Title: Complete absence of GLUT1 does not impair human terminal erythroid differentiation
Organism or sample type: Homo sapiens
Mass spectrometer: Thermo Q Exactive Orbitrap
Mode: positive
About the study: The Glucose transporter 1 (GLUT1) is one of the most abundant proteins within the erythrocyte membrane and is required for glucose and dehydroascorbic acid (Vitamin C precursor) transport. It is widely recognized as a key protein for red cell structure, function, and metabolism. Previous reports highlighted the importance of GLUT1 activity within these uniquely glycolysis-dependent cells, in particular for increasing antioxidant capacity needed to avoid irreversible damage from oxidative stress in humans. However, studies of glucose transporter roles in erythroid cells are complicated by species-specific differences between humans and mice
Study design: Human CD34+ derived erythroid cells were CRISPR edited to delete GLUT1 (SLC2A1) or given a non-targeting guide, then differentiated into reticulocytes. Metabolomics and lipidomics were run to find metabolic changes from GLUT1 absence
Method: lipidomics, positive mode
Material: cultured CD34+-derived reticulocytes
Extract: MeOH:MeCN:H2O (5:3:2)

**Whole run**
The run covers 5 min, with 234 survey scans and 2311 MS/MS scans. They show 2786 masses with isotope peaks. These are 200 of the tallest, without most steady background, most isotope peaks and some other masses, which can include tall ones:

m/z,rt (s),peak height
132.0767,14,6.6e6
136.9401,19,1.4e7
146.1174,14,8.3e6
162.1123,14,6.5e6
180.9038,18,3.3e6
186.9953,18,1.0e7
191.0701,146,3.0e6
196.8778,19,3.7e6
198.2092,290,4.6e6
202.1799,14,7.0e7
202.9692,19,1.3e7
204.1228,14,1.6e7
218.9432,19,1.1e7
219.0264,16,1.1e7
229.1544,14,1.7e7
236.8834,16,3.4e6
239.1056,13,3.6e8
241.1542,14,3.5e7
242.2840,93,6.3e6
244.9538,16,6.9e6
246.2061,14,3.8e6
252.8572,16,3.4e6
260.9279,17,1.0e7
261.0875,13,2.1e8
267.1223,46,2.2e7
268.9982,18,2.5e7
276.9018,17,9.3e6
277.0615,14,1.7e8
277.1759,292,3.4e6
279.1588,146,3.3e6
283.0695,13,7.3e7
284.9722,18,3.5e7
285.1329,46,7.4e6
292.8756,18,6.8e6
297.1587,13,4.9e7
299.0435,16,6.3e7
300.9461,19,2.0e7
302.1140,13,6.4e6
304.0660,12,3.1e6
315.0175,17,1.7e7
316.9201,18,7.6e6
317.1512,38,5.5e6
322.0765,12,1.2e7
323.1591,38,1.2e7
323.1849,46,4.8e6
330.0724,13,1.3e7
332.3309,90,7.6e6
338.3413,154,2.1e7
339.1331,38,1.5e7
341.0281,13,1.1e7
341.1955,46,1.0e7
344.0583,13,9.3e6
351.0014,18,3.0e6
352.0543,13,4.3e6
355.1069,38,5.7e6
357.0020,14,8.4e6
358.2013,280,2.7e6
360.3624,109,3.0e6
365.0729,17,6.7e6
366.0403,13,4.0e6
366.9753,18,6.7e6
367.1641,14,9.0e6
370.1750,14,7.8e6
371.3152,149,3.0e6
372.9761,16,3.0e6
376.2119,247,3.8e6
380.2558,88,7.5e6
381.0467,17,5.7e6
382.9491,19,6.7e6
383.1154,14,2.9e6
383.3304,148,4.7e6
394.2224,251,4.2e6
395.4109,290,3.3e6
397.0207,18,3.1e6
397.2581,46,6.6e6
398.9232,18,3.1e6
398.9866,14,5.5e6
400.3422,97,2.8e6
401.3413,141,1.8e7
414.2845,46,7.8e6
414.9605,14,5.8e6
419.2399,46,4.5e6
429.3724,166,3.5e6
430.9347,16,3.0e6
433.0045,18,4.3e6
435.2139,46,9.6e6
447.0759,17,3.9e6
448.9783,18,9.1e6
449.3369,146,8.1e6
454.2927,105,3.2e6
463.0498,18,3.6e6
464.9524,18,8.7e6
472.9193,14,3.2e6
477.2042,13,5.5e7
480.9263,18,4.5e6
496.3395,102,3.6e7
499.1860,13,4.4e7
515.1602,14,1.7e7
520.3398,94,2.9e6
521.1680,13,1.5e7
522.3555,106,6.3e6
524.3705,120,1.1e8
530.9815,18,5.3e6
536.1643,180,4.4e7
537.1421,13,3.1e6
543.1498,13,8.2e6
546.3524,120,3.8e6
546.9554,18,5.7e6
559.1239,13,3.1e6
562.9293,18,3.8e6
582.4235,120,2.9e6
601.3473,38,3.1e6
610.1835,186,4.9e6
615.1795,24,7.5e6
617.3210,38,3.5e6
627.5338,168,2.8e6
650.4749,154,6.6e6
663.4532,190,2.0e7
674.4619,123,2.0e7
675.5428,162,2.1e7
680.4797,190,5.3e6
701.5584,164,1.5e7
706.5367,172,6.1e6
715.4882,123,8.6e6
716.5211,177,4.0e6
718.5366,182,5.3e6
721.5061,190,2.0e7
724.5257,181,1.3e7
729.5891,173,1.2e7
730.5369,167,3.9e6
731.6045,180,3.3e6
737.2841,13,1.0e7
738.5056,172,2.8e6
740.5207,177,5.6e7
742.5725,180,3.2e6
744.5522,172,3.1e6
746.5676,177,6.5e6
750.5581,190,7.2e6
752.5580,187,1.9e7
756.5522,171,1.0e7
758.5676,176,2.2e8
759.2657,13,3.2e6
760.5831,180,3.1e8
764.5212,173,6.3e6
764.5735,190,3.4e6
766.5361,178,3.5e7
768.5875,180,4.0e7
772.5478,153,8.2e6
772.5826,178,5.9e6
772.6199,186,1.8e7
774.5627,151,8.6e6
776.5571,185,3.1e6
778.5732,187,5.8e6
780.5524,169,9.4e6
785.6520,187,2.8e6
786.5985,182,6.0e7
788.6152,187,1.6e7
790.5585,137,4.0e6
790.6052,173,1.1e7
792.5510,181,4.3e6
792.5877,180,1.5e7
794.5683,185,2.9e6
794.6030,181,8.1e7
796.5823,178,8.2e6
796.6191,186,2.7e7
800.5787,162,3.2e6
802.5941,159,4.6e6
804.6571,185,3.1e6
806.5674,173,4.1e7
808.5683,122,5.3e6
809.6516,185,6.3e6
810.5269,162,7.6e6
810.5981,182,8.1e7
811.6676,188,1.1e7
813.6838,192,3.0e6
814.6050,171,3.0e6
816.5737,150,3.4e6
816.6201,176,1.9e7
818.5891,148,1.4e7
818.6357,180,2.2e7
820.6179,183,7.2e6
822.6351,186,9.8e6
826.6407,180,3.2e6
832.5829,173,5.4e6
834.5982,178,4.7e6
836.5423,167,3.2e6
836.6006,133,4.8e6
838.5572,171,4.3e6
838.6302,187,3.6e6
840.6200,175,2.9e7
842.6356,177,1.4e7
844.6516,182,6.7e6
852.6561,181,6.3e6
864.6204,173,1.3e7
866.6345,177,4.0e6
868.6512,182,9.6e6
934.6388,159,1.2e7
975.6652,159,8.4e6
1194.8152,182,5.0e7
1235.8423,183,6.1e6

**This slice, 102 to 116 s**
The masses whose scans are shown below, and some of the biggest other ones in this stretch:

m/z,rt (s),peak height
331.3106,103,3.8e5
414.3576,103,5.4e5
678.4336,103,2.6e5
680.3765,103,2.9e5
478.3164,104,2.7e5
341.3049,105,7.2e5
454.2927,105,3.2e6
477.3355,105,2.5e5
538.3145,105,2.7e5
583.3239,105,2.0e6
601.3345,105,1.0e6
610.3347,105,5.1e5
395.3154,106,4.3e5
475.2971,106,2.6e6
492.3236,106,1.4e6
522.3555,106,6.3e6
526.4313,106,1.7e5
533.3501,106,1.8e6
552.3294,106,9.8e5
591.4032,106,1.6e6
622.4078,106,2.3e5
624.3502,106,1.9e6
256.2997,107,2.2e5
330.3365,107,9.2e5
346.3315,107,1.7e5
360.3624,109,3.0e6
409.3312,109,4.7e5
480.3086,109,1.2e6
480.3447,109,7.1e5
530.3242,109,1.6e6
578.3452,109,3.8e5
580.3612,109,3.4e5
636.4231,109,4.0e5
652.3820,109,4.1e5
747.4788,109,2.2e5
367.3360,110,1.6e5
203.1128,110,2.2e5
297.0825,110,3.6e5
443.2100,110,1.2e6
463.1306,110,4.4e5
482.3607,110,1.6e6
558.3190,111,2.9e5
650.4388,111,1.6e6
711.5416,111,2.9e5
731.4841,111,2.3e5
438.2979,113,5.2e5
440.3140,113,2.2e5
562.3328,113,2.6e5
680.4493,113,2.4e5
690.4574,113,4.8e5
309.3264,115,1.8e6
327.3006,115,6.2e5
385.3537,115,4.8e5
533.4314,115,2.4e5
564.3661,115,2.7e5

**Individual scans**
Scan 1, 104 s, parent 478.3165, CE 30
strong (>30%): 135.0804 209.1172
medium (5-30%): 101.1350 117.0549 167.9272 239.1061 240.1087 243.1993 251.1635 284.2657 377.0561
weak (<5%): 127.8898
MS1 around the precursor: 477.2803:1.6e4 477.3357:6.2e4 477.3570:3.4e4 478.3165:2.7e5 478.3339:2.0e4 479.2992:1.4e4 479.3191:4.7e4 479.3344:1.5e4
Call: Likely formula C27H40O6 ([M+NH4]+, ion C27H44NO6+). Estimated probability 0.76. Class: Benzene and substituted derivatives. This scan alone may not settle the call.
Ranked candidates for C27H40O6 [M+NH4]+: CC(C)OCC(O)COc1ccc(C(C)(C)c2ccc(OCC(O)COC(C)C)cc2)cc1, p=0.29 | other, p=0.71
Peak formulas, by exact mass: 117.0549 C5H9O3+ | 135.0804 C9H11O+ | 209.1172 C12H17O3+

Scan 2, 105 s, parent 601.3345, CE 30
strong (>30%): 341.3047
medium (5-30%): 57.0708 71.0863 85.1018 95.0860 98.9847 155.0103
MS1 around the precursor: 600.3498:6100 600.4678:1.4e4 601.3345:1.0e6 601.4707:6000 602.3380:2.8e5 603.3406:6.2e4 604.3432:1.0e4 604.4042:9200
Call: Likely the lipid LPI 18:0 (C27H53O12P, [M+H]+). Estimated probability 0.74.
Peak formulas, by exact mass: 57.0708 C4H9+ | 71.0863 C5H11+ | 85.1018 C6H13+ | 95.0860 C7H11+ | 98.9847 H4O4P+ | 155.0103 C3H8O5P+ | 341.3047 C21H41O3+

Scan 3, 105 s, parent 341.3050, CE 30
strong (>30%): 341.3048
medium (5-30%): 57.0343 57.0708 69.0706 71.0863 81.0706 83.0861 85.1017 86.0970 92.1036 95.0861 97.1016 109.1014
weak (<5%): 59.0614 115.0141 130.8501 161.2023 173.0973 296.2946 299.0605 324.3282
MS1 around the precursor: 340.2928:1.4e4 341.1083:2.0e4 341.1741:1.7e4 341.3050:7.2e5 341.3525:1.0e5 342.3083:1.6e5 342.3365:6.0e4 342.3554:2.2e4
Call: Comes out with scan 2, whose fragments include this mass, so it may be a piece broken off in the ion source. From this scan alone: No confident match or formula.

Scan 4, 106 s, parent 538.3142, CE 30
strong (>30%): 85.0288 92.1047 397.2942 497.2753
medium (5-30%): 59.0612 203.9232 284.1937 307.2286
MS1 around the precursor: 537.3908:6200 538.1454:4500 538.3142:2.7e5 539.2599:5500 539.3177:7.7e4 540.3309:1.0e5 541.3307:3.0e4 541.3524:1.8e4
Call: Tentative composition C25H49NO9P+. This scan alone may not settle the call.

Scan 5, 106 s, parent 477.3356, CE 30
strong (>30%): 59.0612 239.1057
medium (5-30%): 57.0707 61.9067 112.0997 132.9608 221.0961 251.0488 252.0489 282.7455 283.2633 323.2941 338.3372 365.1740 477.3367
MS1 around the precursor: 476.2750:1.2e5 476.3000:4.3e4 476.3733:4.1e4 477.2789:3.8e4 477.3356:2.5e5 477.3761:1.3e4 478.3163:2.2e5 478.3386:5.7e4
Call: Likely formula C24H48N2O5S ([M+H]+, ion C24H49N2O5S+). Estimated probability 0.90. Class: Diazinanes. This scan alone may not settle the call.
Ranked candidates for C24H48N2O5S [M+H]+: CCCCCCCCCCCCCCCC(=O)OCCN1CCN(CCS(=O)(=O)O)CC1 (in silico), p=0.19 | other, p=0.81
Peak formulas, by exact mass: 57.0707 C4H9+ | 59.0612 C2H7N2+ | 239.1057 C8H19N2O4S+ | 283.2633 C18H35O2+ | 323.2941 C21H39O2+ | 477.3367 C24H49N2O5S+ (precursor)

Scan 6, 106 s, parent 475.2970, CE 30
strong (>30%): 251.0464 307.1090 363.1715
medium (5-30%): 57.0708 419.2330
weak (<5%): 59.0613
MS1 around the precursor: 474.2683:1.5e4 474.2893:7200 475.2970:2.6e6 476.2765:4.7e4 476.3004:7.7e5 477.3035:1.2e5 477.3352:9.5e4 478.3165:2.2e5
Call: Ion formula C28H44O4P+; adduct and structure open.

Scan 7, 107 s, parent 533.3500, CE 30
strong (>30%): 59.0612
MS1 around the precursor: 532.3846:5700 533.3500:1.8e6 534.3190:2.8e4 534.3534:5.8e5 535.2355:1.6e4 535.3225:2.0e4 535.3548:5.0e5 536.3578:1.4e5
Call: Tentative composition C30H50N2O4P+. This ion alone may not settle the call. Estimated probability 0.88.
Peak formulas, by exact mass: 59.0612 C2H7N2+

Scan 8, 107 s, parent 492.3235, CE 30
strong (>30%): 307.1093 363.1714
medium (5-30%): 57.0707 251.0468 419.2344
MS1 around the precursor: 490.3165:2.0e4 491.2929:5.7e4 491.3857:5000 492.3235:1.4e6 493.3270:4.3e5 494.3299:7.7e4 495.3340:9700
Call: Ion formula C28H47NO4P+; adduct and structure open.

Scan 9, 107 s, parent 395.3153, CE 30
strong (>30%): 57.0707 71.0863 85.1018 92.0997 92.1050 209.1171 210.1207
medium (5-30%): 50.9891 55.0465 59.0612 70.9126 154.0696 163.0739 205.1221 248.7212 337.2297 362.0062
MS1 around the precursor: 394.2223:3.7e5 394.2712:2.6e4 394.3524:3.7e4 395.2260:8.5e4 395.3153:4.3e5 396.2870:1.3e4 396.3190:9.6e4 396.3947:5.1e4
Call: Ion formula C24H43O4+; adduct and structure open.

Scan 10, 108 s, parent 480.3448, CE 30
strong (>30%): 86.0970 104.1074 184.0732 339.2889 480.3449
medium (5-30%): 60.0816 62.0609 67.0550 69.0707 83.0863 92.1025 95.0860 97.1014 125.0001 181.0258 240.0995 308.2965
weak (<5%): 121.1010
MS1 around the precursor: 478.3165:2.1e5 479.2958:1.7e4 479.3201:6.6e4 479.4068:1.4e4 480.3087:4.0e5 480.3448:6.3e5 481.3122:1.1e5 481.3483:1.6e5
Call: Likely formula C24H50NO6P ([M+H]+, ion C24H51NO6P+). Estimated probability 0.89. Class: Glycerophospholipids.
Peak formulas, by exact mass: 60.0816 C3H10N+ | 62.0609 C2H8NO+ | 67.0550 C5H7+ | 69.0707 C5H9+ | 83.0863 C6H11+ | 86.0970 C5H12N+ | 95.0860 C7H11+ | 97.1014 C7H13+ | 104.1074 C5H14NO+ | 121.1010 C9H13+ | 125.0001 C2H6O4P+ | 181.0258 C5H10O5P+ | 184.0732 C5H15NO4P+ | 240.0995 C8H19NO5P+ | 308.2965 C20H38NO+ | 480.3449 C24H51NO6P+ (precursor)

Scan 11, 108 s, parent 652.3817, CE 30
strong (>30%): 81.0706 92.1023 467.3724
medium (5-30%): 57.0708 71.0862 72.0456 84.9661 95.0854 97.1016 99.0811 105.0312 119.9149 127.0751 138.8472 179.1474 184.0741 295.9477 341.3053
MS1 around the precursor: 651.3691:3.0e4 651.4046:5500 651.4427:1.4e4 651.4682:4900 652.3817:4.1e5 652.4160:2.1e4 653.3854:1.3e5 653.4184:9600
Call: Tentative composition C31H59NO11P+. Estimated probability 0.90. Class: Glycerophospholipids.
Peak formulas, by exact mass: 57.0708 C4H9+ | 71.0862 C5H11+ | 72.0456 C3H6NO+ | 81.0706 C6H9+ | 95.0854 C7H11+ | 97.1016 C7H13+ | 99.0811 C6H11O+ | 127.0751 C7H11O2+ | 184.0741 C5H15NO4P+ | 341.3053 C21H41O3+

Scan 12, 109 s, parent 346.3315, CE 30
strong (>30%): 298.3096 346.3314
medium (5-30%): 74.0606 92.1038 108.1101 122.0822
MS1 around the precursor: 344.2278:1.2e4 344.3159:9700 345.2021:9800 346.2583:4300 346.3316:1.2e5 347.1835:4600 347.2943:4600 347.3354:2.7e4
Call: Tentative composition C20H44NO3+.

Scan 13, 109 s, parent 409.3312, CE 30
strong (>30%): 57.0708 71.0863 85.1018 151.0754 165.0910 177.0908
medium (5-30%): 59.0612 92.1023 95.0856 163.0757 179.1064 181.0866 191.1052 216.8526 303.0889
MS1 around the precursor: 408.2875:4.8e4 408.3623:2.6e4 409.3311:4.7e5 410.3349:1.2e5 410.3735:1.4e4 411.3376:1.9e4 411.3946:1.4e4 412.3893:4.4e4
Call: Tentative composition C25H45O4+. Estimated probability 0.68.
Peak formulas, by exact mass: 57.0708 C4H9+ | 71.0863 C5H11+ | 85.1018 C6H13+ | 95.0856 C7H11+ | 151.0754 C9H11O2+ | 163.0757 C10H11O2+ | 165.0910 C10H13O2+ | 177.0908 C11H13O2+ | 179.1064 C11H15O2+ | 181.0866 C10H13O3+

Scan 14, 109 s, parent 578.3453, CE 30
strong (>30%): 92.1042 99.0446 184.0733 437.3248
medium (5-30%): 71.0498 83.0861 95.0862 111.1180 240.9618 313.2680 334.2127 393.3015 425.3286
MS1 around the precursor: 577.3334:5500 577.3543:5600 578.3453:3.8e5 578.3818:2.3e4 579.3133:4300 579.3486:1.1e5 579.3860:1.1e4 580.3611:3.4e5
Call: Ion formula C28H53NO9P+; adduct and structure open. Estimated probability 0.97. Class: Glycerophospholipids. This scan alone may not settle the call.
Peak formulas, by exact mass: 71.0498 C4H7O+ | 83.0861 C6H11+ | 95.0862 C7H11+ | 99.0446 C5H7O2+ | 111.1180 C8H15+ | 184.0733 C5H15NO4P+ | 240.9618 C4H4NO9P+• | 393.3015 C24H41O4+ | 425.3286 C25H45O5+

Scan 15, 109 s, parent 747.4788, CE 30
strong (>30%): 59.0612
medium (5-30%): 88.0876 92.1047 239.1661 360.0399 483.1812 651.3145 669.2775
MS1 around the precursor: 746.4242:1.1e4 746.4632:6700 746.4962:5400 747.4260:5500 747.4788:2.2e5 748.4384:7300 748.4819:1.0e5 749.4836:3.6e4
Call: Unassigned.

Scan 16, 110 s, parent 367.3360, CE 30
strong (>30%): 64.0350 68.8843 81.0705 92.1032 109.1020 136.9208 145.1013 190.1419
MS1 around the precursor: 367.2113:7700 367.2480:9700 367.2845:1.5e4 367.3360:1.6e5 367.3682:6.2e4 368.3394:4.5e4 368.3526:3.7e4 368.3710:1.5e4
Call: Ion formula C27H43+; adduct and structure open. This scan alone may not settle the call.

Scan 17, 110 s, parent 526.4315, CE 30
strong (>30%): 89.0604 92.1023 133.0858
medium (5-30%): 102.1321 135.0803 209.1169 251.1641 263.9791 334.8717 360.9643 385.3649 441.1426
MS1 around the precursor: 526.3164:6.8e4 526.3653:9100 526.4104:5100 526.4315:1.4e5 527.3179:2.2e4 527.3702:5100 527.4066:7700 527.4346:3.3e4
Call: Likely formula C27H56O8 ([M+NH4]+, ion C27H60NO8+). Estimated probability 0.86. Class: Organooxygen compounds. This scan alone may not settle the call.
Ranked candidates for C27H56O8 [M+NH4]+: CCCCCCCCCCCCCOCCOCCOCCOCCOCCOCCOCCO, p=0.29 | CC(C)CCCCCCCCCCOCCOCCOCCOCCOCCOCCOCCO, p=0.07 | other, p=0.64
Peak formulas, by exact mass: 135.0803 C9H11O+ | 251.1641 C15H23O3+

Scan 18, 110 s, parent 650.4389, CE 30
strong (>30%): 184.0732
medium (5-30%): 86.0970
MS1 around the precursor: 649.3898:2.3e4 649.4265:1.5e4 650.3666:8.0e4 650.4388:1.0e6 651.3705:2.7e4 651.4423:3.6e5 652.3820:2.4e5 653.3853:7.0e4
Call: A weak lead: PC 25:1;O, C33H65NO9P, [M]+. Estimated probability 0.70.
Peak formulas, by exact mass: 86.0970 C5H12N+ | 184.0732 C5H15NO4P+

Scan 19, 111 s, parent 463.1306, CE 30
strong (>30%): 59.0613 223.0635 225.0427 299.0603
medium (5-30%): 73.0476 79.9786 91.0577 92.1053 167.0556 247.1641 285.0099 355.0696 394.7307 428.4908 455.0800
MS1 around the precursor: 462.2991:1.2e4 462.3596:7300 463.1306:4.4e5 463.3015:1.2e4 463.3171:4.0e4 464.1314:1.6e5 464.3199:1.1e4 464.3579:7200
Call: Reads as siloxane background ion. Estimated probability 0.77.

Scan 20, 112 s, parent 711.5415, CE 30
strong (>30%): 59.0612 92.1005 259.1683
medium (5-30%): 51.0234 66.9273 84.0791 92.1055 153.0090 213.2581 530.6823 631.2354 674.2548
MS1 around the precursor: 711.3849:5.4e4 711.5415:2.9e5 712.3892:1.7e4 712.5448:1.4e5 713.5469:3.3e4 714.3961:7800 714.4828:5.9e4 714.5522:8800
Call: No confident match or formula.

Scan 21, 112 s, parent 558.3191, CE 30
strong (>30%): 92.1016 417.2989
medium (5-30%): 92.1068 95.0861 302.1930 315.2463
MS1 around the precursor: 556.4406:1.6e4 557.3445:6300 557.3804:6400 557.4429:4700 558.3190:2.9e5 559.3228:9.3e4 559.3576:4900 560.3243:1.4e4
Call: Tentative composition C28H49NO8P+. This scan alone may not settle the call.

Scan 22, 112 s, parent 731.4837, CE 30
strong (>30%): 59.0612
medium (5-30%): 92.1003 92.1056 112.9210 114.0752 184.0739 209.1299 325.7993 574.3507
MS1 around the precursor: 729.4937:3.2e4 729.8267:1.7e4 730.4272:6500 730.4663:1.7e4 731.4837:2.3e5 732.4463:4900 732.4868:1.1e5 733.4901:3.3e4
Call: Ranked ion formulas (unconfirmed): C41H67N2O9+, score 0.08.

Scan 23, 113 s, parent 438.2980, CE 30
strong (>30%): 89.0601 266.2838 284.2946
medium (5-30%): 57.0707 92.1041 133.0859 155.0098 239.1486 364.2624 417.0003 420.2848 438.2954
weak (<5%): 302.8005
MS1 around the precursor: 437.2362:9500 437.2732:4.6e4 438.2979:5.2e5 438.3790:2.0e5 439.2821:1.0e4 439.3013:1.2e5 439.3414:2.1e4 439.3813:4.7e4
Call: Ion formula C21H45NO6P+; adduct and structure open.

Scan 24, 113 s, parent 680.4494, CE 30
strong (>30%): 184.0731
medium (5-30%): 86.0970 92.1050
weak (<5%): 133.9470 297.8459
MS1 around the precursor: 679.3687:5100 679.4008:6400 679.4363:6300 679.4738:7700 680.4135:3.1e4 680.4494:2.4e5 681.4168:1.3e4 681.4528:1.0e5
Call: Likely the lipid PC 26:1;O2 (C34H67NO10P, [M]+). Estimated probability 0.72.
Peak formulas, by exact mass: 86.0970 C5H12N+ | 184.0731 C5H15NO4P+

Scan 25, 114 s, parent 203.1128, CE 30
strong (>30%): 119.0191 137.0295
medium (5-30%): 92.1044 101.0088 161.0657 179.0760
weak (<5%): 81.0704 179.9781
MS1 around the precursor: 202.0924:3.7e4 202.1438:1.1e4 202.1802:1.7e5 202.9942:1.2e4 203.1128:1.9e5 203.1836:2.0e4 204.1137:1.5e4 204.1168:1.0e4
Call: Reads as magnesium adduct ion (MgC8H19O4+). Estimated probability 0.80.

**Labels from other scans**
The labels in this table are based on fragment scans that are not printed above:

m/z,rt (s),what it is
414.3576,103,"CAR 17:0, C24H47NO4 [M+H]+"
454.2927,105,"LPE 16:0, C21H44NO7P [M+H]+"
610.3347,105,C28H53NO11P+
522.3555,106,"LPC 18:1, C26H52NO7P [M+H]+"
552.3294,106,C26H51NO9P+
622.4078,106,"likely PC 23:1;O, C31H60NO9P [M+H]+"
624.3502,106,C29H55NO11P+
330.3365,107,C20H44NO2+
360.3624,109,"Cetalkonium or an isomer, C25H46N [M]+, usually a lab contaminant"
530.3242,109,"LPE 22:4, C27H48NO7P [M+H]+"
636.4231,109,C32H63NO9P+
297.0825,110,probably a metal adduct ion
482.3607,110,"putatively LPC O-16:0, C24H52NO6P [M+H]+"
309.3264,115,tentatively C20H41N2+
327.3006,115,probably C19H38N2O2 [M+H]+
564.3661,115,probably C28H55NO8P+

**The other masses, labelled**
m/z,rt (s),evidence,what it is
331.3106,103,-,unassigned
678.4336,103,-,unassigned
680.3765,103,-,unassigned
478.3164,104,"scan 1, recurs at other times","probably C27H40O6 [M+NH4]+ (perhaps background, or a peak's tail)"
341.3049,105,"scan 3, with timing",probably an in-source fragment of the molecule that gives 601.3345 (likely LPI 18:0)
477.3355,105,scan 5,probably C24H48N2O5S [M+H]+
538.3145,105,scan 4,tentatively C25H49NO9P+
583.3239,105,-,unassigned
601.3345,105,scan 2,"likely LPI 18:0, C27H53O12P [M+H]+"
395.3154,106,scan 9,probably C24H43O4+
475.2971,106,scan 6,probably C28H44O4P+
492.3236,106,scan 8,probably C28H47NO4P+
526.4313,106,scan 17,probably C27H56O8 [M+NH4]+
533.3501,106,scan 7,tentatively C30H50N2O4P+
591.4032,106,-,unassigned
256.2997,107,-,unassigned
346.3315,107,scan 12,tentatively C20H44NO3+
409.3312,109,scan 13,tentatively C25H45O4+
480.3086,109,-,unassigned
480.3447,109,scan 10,probably C24H50NO6P [M+H]+
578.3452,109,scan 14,probably C28H53NO9P+
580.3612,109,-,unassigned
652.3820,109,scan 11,tentatively C31H59NO11P+
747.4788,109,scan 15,unassigned
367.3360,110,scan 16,probably C27H43+
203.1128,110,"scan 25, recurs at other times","probably a magnesium adduct ion (perhaps background, or a peak's tail)"
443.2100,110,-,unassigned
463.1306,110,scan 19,probably a siloxane background ion
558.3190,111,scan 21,tentatively C28H49NO8P+
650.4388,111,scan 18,"tentatively PC 25:1;O, C33H65NO9P [M]+"
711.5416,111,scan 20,unassigned
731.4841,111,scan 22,unassigned
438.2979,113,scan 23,probably C21H45NO6P+
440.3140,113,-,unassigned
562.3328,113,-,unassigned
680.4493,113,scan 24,"likely PC 26:1;O2, C34H67NO10P [M]+"
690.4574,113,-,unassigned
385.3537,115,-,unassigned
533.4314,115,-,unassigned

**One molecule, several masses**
- At 105 s, 2 masses probably come from one molecule, likely LPI 18:0 (C27H53O12P): 601.3345 [M+H]+ and 341.3049 fragment.